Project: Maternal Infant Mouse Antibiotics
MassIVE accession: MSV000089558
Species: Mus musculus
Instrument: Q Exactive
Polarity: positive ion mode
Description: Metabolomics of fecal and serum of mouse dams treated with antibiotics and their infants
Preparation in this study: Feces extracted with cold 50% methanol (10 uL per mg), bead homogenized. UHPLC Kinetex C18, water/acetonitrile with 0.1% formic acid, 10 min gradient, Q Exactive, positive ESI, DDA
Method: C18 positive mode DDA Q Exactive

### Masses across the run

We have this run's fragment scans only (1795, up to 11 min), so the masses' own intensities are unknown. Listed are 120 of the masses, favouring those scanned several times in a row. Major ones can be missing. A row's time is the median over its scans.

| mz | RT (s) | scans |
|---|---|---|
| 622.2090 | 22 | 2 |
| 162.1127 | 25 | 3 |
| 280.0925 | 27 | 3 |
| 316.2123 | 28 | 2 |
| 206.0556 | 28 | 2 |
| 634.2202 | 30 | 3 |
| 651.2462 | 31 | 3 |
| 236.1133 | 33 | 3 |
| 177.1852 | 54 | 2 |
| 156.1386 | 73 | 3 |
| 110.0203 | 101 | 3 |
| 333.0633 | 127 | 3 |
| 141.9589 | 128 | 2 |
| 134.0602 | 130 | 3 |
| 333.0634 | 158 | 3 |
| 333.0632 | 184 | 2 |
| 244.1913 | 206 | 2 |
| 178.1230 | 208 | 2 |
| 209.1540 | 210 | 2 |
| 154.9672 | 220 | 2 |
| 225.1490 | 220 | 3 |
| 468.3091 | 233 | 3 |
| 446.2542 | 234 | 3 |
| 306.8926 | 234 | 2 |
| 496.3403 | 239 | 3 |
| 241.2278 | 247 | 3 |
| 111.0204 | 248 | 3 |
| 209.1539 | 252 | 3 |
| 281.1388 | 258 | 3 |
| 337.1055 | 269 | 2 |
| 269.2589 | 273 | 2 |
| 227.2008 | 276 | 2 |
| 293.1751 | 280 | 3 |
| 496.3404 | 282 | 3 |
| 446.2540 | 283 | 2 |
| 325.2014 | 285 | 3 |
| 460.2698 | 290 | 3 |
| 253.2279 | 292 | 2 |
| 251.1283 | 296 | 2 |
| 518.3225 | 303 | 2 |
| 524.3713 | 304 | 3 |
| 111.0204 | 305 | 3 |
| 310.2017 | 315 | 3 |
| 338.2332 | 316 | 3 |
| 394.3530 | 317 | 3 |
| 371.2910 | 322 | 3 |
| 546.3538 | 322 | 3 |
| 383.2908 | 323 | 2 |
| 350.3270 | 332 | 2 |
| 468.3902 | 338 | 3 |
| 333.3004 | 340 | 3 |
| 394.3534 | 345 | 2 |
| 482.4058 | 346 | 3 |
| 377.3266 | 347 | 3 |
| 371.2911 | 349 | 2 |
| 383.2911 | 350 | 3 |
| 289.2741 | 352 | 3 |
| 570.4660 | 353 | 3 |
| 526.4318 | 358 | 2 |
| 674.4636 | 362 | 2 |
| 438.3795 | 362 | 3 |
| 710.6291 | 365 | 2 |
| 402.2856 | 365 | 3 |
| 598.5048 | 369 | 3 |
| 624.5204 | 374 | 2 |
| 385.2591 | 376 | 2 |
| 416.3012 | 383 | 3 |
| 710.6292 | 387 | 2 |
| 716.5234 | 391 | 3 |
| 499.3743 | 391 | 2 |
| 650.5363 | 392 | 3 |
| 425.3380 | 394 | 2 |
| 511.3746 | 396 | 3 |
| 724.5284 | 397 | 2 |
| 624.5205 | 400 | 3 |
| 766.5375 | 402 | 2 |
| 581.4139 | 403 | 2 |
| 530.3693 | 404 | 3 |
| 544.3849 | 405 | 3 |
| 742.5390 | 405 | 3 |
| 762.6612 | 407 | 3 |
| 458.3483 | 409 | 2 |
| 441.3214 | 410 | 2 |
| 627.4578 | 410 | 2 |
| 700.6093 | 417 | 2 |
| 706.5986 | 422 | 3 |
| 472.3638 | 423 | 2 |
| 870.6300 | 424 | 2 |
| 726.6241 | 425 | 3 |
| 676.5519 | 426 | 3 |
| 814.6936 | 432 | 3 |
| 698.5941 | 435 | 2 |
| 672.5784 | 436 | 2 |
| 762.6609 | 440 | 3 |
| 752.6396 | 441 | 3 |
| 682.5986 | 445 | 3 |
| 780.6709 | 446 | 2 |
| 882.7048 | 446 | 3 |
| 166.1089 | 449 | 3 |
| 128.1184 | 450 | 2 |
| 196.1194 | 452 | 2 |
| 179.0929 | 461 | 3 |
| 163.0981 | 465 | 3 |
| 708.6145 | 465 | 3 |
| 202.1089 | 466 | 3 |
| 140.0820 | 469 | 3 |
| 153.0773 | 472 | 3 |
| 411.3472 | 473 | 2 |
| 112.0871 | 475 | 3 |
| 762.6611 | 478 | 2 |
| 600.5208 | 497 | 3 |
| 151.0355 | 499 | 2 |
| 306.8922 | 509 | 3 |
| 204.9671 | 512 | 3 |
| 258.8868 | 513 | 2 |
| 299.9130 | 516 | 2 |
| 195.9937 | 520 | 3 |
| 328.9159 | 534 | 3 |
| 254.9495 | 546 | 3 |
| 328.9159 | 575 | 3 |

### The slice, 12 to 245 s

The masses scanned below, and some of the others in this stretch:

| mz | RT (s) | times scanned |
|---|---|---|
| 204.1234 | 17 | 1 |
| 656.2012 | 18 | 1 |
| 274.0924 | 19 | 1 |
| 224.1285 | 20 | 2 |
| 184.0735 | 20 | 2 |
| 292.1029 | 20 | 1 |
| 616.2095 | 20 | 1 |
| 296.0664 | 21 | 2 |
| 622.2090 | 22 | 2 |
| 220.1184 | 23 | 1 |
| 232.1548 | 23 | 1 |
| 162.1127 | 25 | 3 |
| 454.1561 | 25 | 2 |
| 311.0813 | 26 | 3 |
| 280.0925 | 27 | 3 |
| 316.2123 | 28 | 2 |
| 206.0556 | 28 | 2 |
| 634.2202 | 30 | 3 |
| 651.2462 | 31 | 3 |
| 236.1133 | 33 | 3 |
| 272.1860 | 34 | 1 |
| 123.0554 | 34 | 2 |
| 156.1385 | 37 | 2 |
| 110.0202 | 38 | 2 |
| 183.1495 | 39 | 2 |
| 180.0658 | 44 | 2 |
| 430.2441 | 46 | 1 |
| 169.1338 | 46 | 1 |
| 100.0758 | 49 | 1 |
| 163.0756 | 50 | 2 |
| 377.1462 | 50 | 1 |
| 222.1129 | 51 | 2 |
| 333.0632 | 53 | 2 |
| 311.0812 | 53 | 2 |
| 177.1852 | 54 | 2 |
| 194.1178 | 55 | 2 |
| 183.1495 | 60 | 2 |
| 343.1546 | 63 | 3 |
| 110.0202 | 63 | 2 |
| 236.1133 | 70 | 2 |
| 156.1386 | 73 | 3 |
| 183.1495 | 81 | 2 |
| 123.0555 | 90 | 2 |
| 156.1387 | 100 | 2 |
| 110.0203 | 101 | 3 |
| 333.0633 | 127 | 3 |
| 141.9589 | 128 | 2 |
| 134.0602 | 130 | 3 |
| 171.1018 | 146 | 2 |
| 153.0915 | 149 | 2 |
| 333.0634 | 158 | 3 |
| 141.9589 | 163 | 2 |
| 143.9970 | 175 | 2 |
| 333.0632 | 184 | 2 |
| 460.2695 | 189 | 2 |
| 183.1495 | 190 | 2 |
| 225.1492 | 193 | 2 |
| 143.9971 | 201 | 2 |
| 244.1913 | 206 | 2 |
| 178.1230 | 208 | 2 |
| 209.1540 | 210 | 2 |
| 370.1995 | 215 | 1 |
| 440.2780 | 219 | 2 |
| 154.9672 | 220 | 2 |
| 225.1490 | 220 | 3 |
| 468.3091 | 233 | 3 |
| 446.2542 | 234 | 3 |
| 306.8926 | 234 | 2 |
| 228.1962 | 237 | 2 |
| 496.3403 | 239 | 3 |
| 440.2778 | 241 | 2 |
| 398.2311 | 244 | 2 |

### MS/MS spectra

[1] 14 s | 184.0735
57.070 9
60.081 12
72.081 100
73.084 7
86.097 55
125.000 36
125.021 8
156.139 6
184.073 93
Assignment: Composition C5H15NO4P+; not identified further.
Annotated peaks:
- 57.070 = C4H9+ (loss of CH6NO4P)
- 60.081 = C3H10N+ (loss of C2H5O4P)
- 72.081 = C4H10N+ (loss of CH5O4P)
- 86.097 = C5H12N+ (loss of H3PO4)
- 125.000 = C2H6O4P+ (loss of C3H9N)
- 184.073 = C5H15NO4P+ precursor

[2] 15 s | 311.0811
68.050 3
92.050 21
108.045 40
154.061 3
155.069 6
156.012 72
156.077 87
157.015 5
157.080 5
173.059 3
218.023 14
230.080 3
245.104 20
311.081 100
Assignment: Putatively Sulfadimethoxine (C12H14N4O4S, [M+H]+): COc1cc(NS(=O)(=O)c2ccc(N)cc2)nc(OC)n1 The spectrum does not separate it from Sulfadoxine (COc1ncnc(NS(=O)(=O)c2ccc(N)cc2)c1OC). (Benzenoids / Benzene and substituted derivatives).
Annotated peaks:
- 92.050 = C6H6N+
- 108.045 = C6H6NO+
- 154.061 = C6H8N3O2+ (loss of C6H7NO2S)
- 156.012 = C6H6NO2S+ (loss of C6H9N3O2)
- 156.077 = C6H10N3O2+ (loss of C6H5NO2S)
- 218.023 = C6H8N3O4S+ (loss of C6H7N)
- 245.104 = C12H13N4O2+ (loss of H2O2S)
- 311.081 = C12H15N4O4S+ precursor

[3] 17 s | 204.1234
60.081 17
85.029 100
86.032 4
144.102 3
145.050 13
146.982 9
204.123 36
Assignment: Level 2: Acetylcarnitine | C9H18NO4 | [M]+ | CC(=O)OC(CC(=O)O)C[N+](C)(C)C. Class: Fatty Acyls.
Annotated peaks:
- 60.081 = C3H10N+ protonated trimethylamine
- 85.029 = C4H5O2+ acylcarnitine marker
- 144.102 = C7H14NO2+ (loss of C2H4O2)
- 145.050 = C6H9O4+ (*CC(CC(=O)O)OC(C)=O)
- 204.123 = C9H18NO4+ precursor

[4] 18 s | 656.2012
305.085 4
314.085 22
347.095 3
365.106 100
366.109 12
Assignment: Glycan 3'-Sialyllactose, CC(=O)NC1C(O)CC(OC2C(O)C(CO)OC(OC3C(CO)OC(O)C(O)C3O)C2O)(C(=O)O)OC1C(O)C(O)CO or a close isomer (C23H39NO19, [M+Na]+). Class: Organooxygen compounds.
Possible structures for C23H39NO19 [M+Na]+ (probability):
- Glycan 3'-Sialyllactose, CC(=O)NC1C(O)CC(OC2C(O)C(CO)OC(OC3C(CO)OC(O)C(O)C3O)C2O)(C(=O)O)OC1C(O)C(O)CO, p=5%
- CC(=O)NC1C(O)CC(OCC2OC(OC(C(O)CO)C(O)C(O)C=O)C(O)C(O)C2O)(C(=O)O)OC1C(O)C(O)CO, p=5%
- CC(=O)NC1C(O)CC(OC2C(CO)OC(OC3C(CO)OC(O)C(O)C3O)C(O)C2O)(C(=O)O)OC1C(O)C(O)CO, p=4%
- CC(=O)NC1C(O)CC(OC2C(O)C(CO)OC(OCC3OC(O)C(O)C(O)C3O)C2O)(C(=O)O)OC1C(O)C(O)CO, p=3%
- other, p=83%
Annotated peaks:
- 314.085 = C11H17NNaO8+
- 365.106 = C12H22NaO11+

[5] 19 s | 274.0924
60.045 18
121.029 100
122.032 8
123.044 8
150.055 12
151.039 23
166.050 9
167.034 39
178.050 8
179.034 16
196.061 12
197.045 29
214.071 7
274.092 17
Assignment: Composition C11H16NO7+; not identified further. Class: Organooxygen compounds.
Annotated peaks:
- 60.045 = C2H6NO+
- 121.029 = C7H5O2+ (loss of C4H11NO5)
- 123.044 = C7H7O2+ (loss of C4H9NO5)
- 150.055 = C8H8NO2+ (loss of C3H8O5)
- 151.039 = C8H7O3+ (loss of C3H9NO4)
- 166.050 = C8H8NO3+ (loss of C3H8O4)
- 167.034 = C8H7O4+ (loss of C3H9NO3)
- 178.050 = C9H8NO3+
- 179.034 = C9H7O4+
- 196.061 = C9H10NO4+ (loss of C2H6O3)
- 197.045 = C9H9O5+ (loss of C2H7NO2)
- 214.071 = C9H12NO5+ (loss of C2H4O2)
- 274.092 = C11H16NO7+ precursor

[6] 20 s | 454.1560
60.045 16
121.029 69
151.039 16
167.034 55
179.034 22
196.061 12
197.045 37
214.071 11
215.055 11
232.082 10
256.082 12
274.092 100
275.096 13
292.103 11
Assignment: Composition C17H28NO13+; not identified further. Class: Organooxygen compounds.
Annotated peaks:
- 60.045 = C2H6NO+
- 121.029 = C7H5O2+
- 151.039 = C8H7O3+
- 167.034 = C8H7O4+
- 179.034 = C9H7O4+
- 196.061 = C9H10NO4+
- 197.045 = C9H9O5+
- 214.071 = C9H12NO5+
- 215.055 = C9H11O6+
- 232.082 = C9H14NO6+
- 256.082 = C11H14NO6+ (loss of C6H14O7)
- 274.092 = C11H16NO7+ (loss of C6H12O6)
- 292.103 = C11H18NO8+ (loss of C6H10O5)

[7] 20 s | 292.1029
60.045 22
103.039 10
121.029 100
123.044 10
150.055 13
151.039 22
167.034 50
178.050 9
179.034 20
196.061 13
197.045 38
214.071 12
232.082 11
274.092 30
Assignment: Composition C11H18NO8+; not identified further. Class: Organooxygen compounds.
Annotated peaks:
- 60.045 = C2H6NO+
- 103.039 = C4H7O3+ (loss of C7H11NO5)
- 121.029 = C7H5O2+
- 123.044 = C7H7O2+ (loss of C4H11NO6)
- 150.055 = C8H8NO2+
- 151.039 = C8H7O3+
- 167.034 = C8H7O4+
- 178.050 = C9H8NO3+
- 179.034 = C9H7O4+
- 196.061 = C9H10NO4+
- 197.045 = C9H9O5+
- 214.071 = C9H12NO5+ (loss of C2H6O3)
- 232.082 = C9H14NO6+ (loss of C2H4O2)
- 274.092 = C11H16NO7+ (loss of H2O)

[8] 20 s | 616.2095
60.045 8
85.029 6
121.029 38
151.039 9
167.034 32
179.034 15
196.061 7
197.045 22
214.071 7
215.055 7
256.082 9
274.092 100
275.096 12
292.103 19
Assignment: Composition C23H38NO18+; not identified further.
Annotated peaks:
- 60.045 = C2H6NO+
- 85.029 = C4H5O2+
- 121.029 = C7H5O2+
- 151.039 = C8H7O3+
- 167.034 = C8H7O4+
- 179.034 = C9H7O4+
- 196.061 = C9H10NO4+
- 197.045 = C9H9O5+
- 214.071 = C9H12NO5+
- 215.055 = C9H11O6+
- 256.082 = C11H14NO6+
- 274.092 = C11H16NO7+
- 292.103 = C11H18NO8+

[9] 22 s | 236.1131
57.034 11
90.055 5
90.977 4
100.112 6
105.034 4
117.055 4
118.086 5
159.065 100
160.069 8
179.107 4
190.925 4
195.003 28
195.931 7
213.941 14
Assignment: Composition C9H18NO6+; not identified further.
Annotated peaks:
- 57.034 = C3H5O+ (loss of C6H13NO5)
- 90.055 = C3H8NO2+ (loss of C6H10O4)
- 100.112 = C6H14N+ (loss of C3H4O6)
- 118.086 = C5H12NO2+ (loss of C4H6O4)
- 159.065 = C7H11O4+ (loss of C2H7NO2)

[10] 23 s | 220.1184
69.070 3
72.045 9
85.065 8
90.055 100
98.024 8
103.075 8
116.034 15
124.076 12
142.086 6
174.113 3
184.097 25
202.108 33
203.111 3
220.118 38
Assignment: C9H17NO5, seen as [M+H]+. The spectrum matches pantothenic acid, CC(C)(CO)C(O)C(=O)NCCC(=O)O (MSI level 2). (Organic oxygen compounds > Organooxygen compounds).
Annotated peaks:
- 69.070 = C5H9+ (loss of C4H9NO5)
- 72.045 = C3H6NO+ (loss of C6H12O4)
- 85.065 = C5H9O+ (loss of C4H9NO4)
- 90.055 = C3H8NO2+ (loss of C6H10O3)
- 98.024 = C4H4NO2+
- 103.075 = C5H11O2+ (*C(O)C(C)(C)CO)
- 116.034 = C4H6NO3+ (*C(=O)NCCC(=O)O)
- 124.076 = C7H10NO+
- 142.086 = C7H12NO2+ (loss of C2H6O3)
- 174.113 = C8H16NO3+ (loss of CH2O2)
- 184.097 = C9H14NO3+ (loss of 2 H2O)
- 202.108 = C9H16NO4+ (loss of H2O)
- 220.118 = C9H18NO5+ precursor

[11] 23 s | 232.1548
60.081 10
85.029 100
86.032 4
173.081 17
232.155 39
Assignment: [M+H]+ of CAR 4:0, C11H21NO4; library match, given at the level the spectrum supports. Belongs to acylcarnitine.
Annotated peaks:
- 60.081 = C3H10N+ (loss of C8H12O4)
- 85.029 = C4H5O2+ (loss of C7H17NO2)
- 173.081 = C8H13O4+ (loss of C3H9N)
- 232.155 = C11H22NO4+ precursor

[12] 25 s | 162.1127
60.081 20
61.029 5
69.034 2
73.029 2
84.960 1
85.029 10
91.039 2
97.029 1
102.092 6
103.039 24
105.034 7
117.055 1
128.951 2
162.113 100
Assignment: Composition C7H16NO3+; not identified further.
Annotated peaks:
- 60.081 = C3H10N+ (loss of C4H6O3)
- 61.029 = C2H5O2+ (loss of C5H11NO)
- 69.034 = C4H5O+
- 73.029 = C3H5O2+ (loss of C4H11NO)
- 85.029 = C4H5O2+
- 91.039 = C3H7O3+ (loss of C4H9N)
- 102.092 = C5H12NO+ (loss of C2H4O2)
- 103.039 = C4H7O3+ (loss of C3H9N)
- 117.055 = C5H9O3+ (loss of C2H7N)
- 162.113 = C7H16NO3+ precursor

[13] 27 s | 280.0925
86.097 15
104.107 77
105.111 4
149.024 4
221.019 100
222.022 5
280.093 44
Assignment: Glycero-3-phosphocholine, C[N+](C)(C)CCOP(=O)([O-])OCC(O)CO; C8H20NO6P, [M+Na]+. No standard was run. Class: Glycerophospholipids.
Possible structures for C8H20NO6P [M+Na]+ (probability):
- Glycero-3-phosphocholine, C[N+](C)(C)CCOP(=O)([O-])OCC(O)CO, p=98%
- other, p=2%
Annotated peaks:
- 86.097 = C5H12N+ (loss of C3H8NaO6P)
- 104.107 = C5H14NO+ choline
- 221.019 = C5H11NaO6P+ (*CCOP(=O)([O-])OCC(O)CO)
- 280.093 = C8H20NNaO6P+ precursor

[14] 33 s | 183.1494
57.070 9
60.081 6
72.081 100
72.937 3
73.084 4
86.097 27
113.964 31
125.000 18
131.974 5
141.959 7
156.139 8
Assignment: Ion C10H19N2O+, likely [M+H]+ of C10H18N2O; structure open.
Annotated peaks:
- 57.070 = C4H9+ (loss of C6H10N2O)
- 60.081 = C3H10N+ (loss of C7H9NO)
- 72.081 = C4H10N+ (loss of C6H9NO)
- 86.097 = C5H12N+ (loss of C5H7NO)
- 156.139 = C9H18NO+ (loss of HCN)

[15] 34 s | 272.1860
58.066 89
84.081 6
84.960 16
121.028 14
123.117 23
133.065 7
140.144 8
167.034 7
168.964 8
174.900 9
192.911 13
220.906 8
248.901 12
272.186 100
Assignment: Ion C14H26NO4+, likely [M+H]+ of C14H25NO4; structure open.
Annotated peaks:
- 58.066 = C3H8N+
- 84.081 = C5H10N+ (loss of C9H16O4)
- 121.028 = C7H5O2+
- 123.117 = C9H15+ (loss of C5H11NO4)
- 133.065 = C9H9O+
- 140.144 = C9H18N+ (loss of C5H8O4)
- 272.186 = C14H26NO4+ precursor

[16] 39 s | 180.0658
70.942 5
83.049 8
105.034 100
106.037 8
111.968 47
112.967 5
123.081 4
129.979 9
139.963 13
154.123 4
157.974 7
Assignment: Composition C9H10NO3+; not identified further. Class: Benzene and substituted derivatives.
Annotated peaks:
- 83.049 = C5H7O+ (loss of C4H3NO2)
- 105.034 = C7H5O+ (loss of C2H5NO2)

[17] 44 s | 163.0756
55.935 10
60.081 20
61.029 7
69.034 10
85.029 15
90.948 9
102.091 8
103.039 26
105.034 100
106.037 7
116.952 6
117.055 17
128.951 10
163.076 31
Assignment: Composition C10H11O2+; not identified further. May be an in-source fragment.
Annotated peaks:
- 61.029 = C2H5O2+ (loss of C8H6)
- 69.034 = C4H5O+ (loss of C6H6O)
- 85.029 = C4H5O2+ (loss of C6H6)
- 105.034 = C7H5O+ (loss of C3H6O)
- 163.076 = C10H11O2+ precursor

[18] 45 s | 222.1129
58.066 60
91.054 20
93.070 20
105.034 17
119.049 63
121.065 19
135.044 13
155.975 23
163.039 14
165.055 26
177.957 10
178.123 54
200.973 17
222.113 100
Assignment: Composition C12H16NO3+; not identified further.
Annotated peaks:
- 58.066 = C3H8N+ (loss of C9H8O3)
- 91.054 = C7H7+ (loss of C5H9NO3)
- 93.070 = C7H9+ (loss of C5H7NO3)
- 105.034 = C7H5O+ (loss of C5H11NO2)
- 119.049 = C8H7O+ (loss of C4H9NO2)
- 121.065 = C8H9O+ (loss of C4H7NO2)
- 135.044 = C8H7O2+ (loss of C4H9NO)
- 163.039 = C9H7O3+ (loss of C3H9N)
- 165.055 = C9H9O3+ (loss of C3H7N)
- 178.123 = C11H16NO+ (loss of CO2)
- 222.113 = C12H16NO3+ precursor

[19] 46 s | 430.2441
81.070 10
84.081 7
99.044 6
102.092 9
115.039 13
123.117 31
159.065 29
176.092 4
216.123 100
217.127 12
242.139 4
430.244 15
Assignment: Composition C21H36NO8+; not identified further. Class: Carboxylic acids and derivatives.
Annotated peaks:
- 81.070 = C6H9+
- 84.081 = C5H10N+
- 99.044 = C5H7O2+
- 102.092 = C5H12NO+
- 115.039 = C5H7O3+
- 123.117 = C9H15+
- 159.065 = C7H11O4+
- 176.092 = C7H14NO4+
- 216.123 = C10H18NO4+
- 430.244 = C21H36NO8+ precursor

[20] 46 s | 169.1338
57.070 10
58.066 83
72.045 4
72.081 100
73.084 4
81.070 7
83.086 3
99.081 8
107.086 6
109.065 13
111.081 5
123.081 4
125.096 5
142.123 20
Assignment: Composition C9H17N2O+; not identified further.
Annotated peaks:
- 57.070 = C4H9+ (loss of C5H8N2O)
- 58.066 = C3H8N+ (loss of C6H9NO)
- 72.081 = C4H10N+ (loss of C5H7NO)
- 81.070 = C6H9+ (loss of C3H8N2O)
- 99.081 = C6H11O+ (loss of C3H6N2)
- 107.086 = C8H11+ (loss of CH6N2O)
- 109.065 = C7H9O+ (loss of C2H8N2)
- 111.081 = C7H11O+ (loss of C2H6N2)
- 123.081 = C8H11O+ (loss of CH6N2)
- 125.096 = C8H13O+ (loss of CH4N2)
- 142.123 = C8H16NO+ (loss of HCN)

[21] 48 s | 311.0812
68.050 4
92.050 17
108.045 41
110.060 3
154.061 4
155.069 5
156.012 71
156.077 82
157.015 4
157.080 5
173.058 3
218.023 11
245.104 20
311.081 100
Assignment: Sulfadimethoxine, C12H14N4O4S, [M+H]+, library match (level 2). SMILES COc1cc(NS(=O)(=O)c2ccc(N)cc2)nc(OC)n1 Alternative with the same formula: Sulfadoxine (COc1ncnc(NS(=O)(=O)c2ccc(N)cc2)c1OC). Belongs to Benzene and substituted derivatives.
Annotated peaks:
- 92.050 = C6H6N+
- 108.045 = C6H6NO+
- 110.060 = C6H8NO+
- 154.061 = C6H8N3O2+ (loss of C6H7NO2S)
- 156.012 = C6H6NO2S+ (loss of C6H9N3O2)
- 156.077 = C6H10N3O2+ (loss of C6H5NO2S)
- 218.023 = C6H8N3O4S+ (loss of C6H7N)
- 245.104 = C12H13N4O2+ (loss of H2O2S)
- 311.081 = C12H15N4O4S+ precursor

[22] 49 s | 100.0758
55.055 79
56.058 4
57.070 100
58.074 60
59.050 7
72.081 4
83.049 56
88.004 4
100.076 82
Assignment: Composition C5H10NO+; not identified further.
Annotated peaks:
- 55.055 = C4H7+ (loss of CH3NO)
- 57.070 = C4H9+ (loss of HNCO)
- 59.050 = C3H7O+ (loss of C2H3N)
- 72.081 = C4H10N+ (loss of CO)
- 83.049 = C5H7O+ (loss of NH3)
- 100.076 = C5H10NO+ precursor

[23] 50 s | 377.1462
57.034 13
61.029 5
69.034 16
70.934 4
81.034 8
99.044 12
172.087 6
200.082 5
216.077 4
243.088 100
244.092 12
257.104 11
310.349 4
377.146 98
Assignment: [M+H]+, C17H20N4O6, [nH]1c(=O)nc2n(CC(O)C(O)C(O)CO)c3cc(C)c(C)cc3nc-2c1=O, Riboflavin [level 2]. (Pteridines and derivatives).
Annotated peaks:
- 57.034 = C3H5O+
- 61.029 = C2H5O2+
- 69.034 = C4H5O+
- 81.034 = C5H5O+
- 99.044 = C5H7O2+
- 172.087 = C10H10N3+
- 200.082 = C11H10N3O+ (loss of C6H11NO5)
- 216.077 = C11H10N3O2+ (loss of C6H11NO4)
- 243.088 = C12H11N4O2+ (*n1c2nc(=O)[nH]c(=O)c-2nc2cc(C)c(C)cc21)
- 257.104 = C13H13N4O2+ (*Cn1c2nc(=O)[nH]c(=O)c-2nc2cc(C)c(C)cc21)
- 377.146 = C17H21N4O6+ precursor

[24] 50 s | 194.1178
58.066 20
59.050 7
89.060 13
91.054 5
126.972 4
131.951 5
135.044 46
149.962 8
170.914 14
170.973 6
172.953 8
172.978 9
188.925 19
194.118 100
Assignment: Ion C11H16NO2+, likely [M+H]+ of C11H15NO2; structure open.
Possible structures for C11H15NO2 [M+H]+ (probability):
- 1,3-Benzodioxolylbutanamine, CCC(N)Cc1ccc2c(c1)OCO2, p=13%
- CNC(C)Cc1cccc(C(=O)O)c1 (in silico), p=4%
- other, p=83%
Annotated peaks:
- 58.066 = C3H8N+ (loss of C8H8O2)
- 59.050 = C3H7O+ (loss of C8H9NO)
- 91.054 = C7H7+ (loss of C4H9NO2)
- 135.044 = C8H7O2+ (loss of C3H9N)
- 194.118 = C11H16NO2+ precursor

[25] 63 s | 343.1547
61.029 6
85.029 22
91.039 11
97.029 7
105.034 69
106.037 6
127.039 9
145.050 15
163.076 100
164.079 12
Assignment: Composition C20H23O5+; not identified further. Class: Benzene and substituted derivatives.
Annotated peaks:
- 61.029 = C2H5O2+
- 85.029 = C4H5O2+
- 91.039 = C3H7O3+
- 97.029 = C5H5O2+
- 105.034 = C7H5O+
- 127.039 = C6H7O3+
- 145.050 = C6H9O4+ (loss of C14H14O)
- 163.076 = C10H11O2+ (loss of C10H12O3)

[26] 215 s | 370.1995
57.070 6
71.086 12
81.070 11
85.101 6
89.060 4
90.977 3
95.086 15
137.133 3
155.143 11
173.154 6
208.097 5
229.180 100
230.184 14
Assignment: [M+H]+ of LPE 10:0, C15H32NO7P (rule-based lipid annotation).
Annotated peaks:
- 57.070 = C4H9+
- 71.086 = C5H11+
- 81.070 = C6H9+
- 85.101 = C6H13+
- 89.060 = C4H9O2+
- 95.086 = C7H11+
- 155.143 = C10H19O+
- 173.154 = C10H21O2+ (loss of C5H12NO5P)
- 229.180 = C13H25O3+ (loss of C2H8NO4P)

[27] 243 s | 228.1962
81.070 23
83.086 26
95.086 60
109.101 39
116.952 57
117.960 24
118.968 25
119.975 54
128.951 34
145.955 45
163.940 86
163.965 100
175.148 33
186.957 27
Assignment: Composition C13H26NO2+; not identified further. This scan alone may not settle the call. Some main peaks are unassigned, so the spectrum may be mixed.

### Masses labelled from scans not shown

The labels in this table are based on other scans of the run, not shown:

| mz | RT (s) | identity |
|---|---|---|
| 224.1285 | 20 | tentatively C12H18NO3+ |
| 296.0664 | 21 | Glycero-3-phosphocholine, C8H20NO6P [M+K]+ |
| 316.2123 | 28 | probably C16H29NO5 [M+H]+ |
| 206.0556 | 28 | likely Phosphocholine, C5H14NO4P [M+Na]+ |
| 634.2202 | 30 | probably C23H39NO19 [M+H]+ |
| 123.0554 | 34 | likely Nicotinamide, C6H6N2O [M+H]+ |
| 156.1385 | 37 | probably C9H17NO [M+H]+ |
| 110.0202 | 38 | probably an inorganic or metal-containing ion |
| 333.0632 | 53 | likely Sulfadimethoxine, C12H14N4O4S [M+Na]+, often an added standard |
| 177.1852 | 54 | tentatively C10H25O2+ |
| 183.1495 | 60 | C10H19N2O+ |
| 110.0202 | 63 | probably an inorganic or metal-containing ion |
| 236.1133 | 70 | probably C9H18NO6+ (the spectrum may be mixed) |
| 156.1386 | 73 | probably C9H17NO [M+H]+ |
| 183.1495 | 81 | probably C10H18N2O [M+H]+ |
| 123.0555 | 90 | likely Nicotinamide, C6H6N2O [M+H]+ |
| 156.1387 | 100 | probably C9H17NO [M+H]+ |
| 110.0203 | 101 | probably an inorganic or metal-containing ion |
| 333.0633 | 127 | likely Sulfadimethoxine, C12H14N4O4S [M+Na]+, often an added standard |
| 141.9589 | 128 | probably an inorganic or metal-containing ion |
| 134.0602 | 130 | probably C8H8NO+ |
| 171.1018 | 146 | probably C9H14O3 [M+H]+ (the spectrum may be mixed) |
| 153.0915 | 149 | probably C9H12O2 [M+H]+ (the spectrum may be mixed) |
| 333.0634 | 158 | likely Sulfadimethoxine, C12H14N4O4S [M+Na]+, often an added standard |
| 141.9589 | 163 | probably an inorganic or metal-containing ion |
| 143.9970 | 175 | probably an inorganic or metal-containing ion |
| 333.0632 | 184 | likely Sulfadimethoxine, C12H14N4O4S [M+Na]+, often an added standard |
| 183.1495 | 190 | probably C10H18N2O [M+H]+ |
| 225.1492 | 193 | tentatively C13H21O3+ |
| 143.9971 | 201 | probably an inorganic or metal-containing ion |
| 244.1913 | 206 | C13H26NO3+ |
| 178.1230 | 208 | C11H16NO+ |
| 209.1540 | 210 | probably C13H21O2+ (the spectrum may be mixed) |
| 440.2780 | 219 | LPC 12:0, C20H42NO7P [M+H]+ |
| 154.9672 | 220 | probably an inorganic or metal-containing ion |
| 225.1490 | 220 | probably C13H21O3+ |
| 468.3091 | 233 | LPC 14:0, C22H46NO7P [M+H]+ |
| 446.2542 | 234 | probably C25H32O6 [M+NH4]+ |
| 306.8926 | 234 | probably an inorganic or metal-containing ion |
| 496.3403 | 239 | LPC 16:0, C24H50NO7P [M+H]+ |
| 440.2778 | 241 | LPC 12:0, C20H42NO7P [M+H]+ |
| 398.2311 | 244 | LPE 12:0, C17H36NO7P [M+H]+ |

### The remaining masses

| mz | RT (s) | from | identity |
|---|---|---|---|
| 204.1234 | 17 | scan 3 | putatively Acetylcarnitine, C9H18NO4 [M]+ |
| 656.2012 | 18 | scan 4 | Glycan 3'-Sialyllactose or an isomer, C23H39NO19 [M+Na]+ |
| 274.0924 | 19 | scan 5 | C11H16NO7+ |
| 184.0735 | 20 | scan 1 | C5H15NO4P+ |
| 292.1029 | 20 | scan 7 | C11H18NO8+ |
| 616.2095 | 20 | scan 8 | C23H38NO18+ |
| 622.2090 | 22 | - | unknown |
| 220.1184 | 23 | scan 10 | putatively pantothenic acid, C9H17NO5 [M+H]+ |
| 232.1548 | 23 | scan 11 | putatively CAR 4:0, C11H21NO4 [M+H]+ |
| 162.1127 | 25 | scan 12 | C7H16NO3+ |
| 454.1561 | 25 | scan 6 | C17H28NO13+ |
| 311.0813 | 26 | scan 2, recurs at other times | putatively Sulfadimethoxine or an isomer, C12H14N4O4S [M+H]+, often an added standard (perhaps background, or a peak's tail) |
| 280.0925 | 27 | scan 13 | Glycero-3-phosphocholine, C8H20NO6P [M+Na]+ |
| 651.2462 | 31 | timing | probably [M+NH4]+ of the molecule that gives 634.2202 (C23H39NO19) |
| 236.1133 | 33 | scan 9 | C9H18NO6+ |
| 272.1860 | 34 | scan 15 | probably C14H25NO4 [M+H]+ |
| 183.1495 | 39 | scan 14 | probably C10H18N2O [M+H]+ |
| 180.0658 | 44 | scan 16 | C9H10NO3+ |
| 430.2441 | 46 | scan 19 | C21H36NO8+ |
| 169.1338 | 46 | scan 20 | C9H17N2O+ |
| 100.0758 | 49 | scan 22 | C5H10NO+ |
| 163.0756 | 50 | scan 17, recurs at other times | C10H11O2+ (perhaps background, or a peak's tail) |
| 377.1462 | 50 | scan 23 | putatively Riboflavin, C17H20N4O6 [M+H]+ |
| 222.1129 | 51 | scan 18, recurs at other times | C12H16NO3+ (perhaps background, or a peak's tail) |
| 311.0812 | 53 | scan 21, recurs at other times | putatively Sulfadimethoxine or an isomer, C12H14N4O4S [M+H]+, often an added standard (perhaps background, or a peak's tail) |
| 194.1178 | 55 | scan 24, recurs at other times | probably C11H15NO2 [M+H]+ (perhaps background, or a peak's tail) |
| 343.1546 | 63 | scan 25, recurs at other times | C20H23O5+ (perhaps background, or a peak's tail) |
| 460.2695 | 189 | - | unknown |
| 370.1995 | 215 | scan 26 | LPE 10:0, C15H32NO7P [M+H]+ |
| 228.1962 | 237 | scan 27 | probably C13H26NO2+ (the spectrum may be mixed) |

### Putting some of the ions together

- At 30 s, 2 masses probably come from one molecule, C23H39NO19: 634.2202 [M+H]+ and 651.2462 [M+NH4]+.